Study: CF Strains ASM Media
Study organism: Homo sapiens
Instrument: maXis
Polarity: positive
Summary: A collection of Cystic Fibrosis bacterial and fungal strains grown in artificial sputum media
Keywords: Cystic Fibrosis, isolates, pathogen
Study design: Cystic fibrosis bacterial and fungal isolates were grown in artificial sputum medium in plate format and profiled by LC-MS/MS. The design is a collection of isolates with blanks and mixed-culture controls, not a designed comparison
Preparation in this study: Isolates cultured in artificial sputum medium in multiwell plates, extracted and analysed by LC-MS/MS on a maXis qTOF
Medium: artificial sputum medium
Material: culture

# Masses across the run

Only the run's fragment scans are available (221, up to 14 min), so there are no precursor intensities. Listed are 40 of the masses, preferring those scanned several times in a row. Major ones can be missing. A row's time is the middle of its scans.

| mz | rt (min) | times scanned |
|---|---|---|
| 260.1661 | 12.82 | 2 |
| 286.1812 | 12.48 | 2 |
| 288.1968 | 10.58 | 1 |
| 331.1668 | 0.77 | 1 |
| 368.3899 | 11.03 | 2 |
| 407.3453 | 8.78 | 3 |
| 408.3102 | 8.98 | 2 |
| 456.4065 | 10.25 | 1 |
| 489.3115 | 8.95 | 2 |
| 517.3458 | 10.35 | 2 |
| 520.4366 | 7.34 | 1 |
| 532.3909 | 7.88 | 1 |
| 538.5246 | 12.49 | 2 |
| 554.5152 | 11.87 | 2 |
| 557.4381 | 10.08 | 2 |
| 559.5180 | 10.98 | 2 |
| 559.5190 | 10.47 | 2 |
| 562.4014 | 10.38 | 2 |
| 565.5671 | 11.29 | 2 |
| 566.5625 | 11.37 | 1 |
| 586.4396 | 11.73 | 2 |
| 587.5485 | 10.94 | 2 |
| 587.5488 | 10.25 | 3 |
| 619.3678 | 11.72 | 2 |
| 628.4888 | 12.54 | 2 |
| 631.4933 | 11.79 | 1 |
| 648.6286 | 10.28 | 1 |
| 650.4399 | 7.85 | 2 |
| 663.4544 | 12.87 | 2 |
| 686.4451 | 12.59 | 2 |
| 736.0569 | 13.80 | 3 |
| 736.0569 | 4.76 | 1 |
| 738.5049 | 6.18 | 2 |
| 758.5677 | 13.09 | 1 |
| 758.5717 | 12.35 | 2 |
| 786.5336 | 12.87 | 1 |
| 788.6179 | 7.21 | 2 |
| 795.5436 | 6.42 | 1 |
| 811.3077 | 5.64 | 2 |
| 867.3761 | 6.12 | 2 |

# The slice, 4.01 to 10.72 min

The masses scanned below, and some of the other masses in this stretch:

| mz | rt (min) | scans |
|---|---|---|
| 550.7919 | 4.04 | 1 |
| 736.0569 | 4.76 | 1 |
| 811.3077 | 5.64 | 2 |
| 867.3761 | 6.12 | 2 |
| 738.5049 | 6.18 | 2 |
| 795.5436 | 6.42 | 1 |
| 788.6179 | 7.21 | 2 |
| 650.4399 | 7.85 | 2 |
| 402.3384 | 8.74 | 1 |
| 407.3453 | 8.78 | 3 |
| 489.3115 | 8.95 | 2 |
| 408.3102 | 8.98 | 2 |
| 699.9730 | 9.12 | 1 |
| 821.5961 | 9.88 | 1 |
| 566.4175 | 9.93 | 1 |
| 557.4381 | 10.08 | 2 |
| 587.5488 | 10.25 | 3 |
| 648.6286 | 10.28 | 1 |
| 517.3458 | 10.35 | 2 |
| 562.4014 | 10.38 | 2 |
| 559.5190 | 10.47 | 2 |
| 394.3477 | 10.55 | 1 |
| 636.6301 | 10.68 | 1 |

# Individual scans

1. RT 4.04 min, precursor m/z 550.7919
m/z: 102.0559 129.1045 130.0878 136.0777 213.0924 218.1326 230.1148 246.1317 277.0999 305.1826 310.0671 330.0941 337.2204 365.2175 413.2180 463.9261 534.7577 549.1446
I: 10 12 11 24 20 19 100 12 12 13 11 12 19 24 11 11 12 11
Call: Low-mass fragments fit 102.0559 C4H8NO2+.

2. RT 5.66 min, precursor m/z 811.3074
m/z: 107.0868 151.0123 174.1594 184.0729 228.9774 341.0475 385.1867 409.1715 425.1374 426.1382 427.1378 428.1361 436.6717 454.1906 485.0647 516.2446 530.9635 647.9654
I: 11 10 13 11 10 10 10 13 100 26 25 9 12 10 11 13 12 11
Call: Low-mass fragments fit 174.1594 C8H20N3O+, 107.0868 C8H11+.

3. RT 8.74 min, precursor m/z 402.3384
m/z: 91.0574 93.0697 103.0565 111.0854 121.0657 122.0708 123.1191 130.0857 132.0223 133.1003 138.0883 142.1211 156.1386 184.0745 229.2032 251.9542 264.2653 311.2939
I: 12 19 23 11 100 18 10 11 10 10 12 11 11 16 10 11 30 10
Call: Tentative composition C26H44NO2+. (p = 0.60).
Annotated peaks:
93.0697 = C7H9+
121.0657 = C8H9O+
130.0857 = C6H12NO2+
133.1003 = C10H13+
156.1386 = C9H18NO+
311.2939 = C20H39O2+ loss of C6H5N

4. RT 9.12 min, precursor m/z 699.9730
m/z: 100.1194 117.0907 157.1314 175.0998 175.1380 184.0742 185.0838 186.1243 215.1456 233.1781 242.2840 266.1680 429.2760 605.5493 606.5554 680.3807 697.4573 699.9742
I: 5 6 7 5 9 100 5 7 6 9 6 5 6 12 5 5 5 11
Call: Best formula C18H21BrFN5O16 as [M+K]+; not identified further.
Annotated peaks:
117.0907 = C6H13O2+
175.0998 = C6H12FN4O+
186.1243 = C8H16N3O2+
215.1456 = C12H20FO2+
699.9742 = precursor

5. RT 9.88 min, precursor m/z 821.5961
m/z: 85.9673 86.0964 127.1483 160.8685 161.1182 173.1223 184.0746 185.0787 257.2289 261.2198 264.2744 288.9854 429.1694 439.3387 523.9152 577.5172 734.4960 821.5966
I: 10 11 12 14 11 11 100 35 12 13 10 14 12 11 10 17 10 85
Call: Low-mass fragments fit 127.1483 C9H19+, 86.0964 C5H12N+.

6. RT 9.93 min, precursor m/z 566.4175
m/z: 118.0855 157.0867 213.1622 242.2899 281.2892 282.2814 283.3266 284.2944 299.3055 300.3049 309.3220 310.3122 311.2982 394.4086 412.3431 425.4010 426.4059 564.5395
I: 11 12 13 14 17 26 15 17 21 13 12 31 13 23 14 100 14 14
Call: Fragments are those of a lysophosphatidylethanolamine. Mass fits LPE 24:0, C29H60NO7P, as [M+H]+. Branching and the place of the chain on the backbone are not determined.
Annotated peaks:
118.0855 = C5H12NO2+
157.0867 = C8H13O3+
213.1622 = C16H21+
282.2814 = C18H36NO+
284.2944 = C18H38NO+
310.3122 = C20H40NO+
412.3431 = C24H46NO4+
425.4010 = C27H53O3+

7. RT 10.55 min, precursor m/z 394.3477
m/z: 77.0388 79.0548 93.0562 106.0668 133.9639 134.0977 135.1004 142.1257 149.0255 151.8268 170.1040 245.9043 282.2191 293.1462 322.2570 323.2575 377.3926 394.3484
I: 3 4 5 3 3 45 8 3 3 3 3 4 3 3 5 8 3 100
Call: Likely formula C28H43N ([M+H]+, ion C28H44N+). (p = 0.93).
Annotated peaks:
77.0388 = C6H5+
79.0548 = C6H7+
134.0977 = C9H12N+
394.3484 = precursor

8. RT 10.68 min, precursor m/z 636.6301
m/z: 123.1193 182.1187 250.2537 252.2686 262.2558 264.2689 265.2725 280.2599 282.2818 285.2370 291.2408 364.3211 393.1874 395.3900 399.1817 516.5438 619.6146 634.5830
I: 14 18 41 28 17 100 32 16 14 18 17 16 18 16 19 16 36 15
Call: Cer 41:1;O2, C41H81NO3, [M+H]+; ceramide by its class-specific fragments.
Annotated peaks:
182.1187 = C10H16NO2+
250.2537 = C17H32N+
252.2686 = C17H34N+
264.2689 = C18H34N+
395.3900 = C26H51O2+

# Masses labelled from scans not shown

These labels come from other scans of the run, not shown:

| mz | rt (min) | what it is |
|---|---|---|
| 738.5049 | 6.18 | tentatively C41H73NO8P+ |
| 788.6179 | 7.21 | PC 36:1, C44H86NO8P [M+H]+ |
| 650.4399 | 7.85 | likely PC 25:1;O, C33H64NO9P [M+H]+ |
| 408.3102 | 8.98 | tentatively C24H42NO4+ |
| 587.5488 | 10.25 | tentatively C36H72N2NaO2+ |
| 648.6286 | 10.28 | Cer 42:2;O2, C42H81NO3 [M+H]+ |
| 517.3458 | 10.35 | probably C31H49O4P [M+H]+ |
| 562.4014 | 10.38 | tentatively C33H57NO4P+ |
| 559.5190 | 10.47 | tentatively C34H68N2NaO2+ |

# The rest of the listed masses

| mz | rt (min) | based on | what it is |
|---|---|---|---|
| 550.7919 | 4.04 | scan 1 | unassigned |
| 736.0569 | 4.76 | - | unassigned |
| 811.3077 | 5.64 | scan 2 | unassigned |
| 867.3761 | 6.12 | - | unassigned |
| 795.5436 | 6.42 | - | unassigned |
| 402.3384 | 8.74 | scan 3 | tentatively C26H44NO2+ |
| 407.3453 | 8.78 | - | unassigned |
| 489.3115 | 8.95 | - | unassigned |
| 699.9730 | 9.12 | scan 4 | probably C18H21BrFN5O16 [M+K]+ |
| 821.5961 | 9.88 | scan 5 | unassigned |
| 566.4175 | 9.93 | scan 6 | LPE 24:0, C29H60NO7P [M+H]+ |
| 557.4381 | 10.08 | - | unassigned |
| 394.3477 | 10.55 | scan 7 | probably C28H43N [M+H]+ |
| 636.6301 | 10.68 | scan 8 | Cer 41:1;O2, C41H81NO3 [M+H]+ |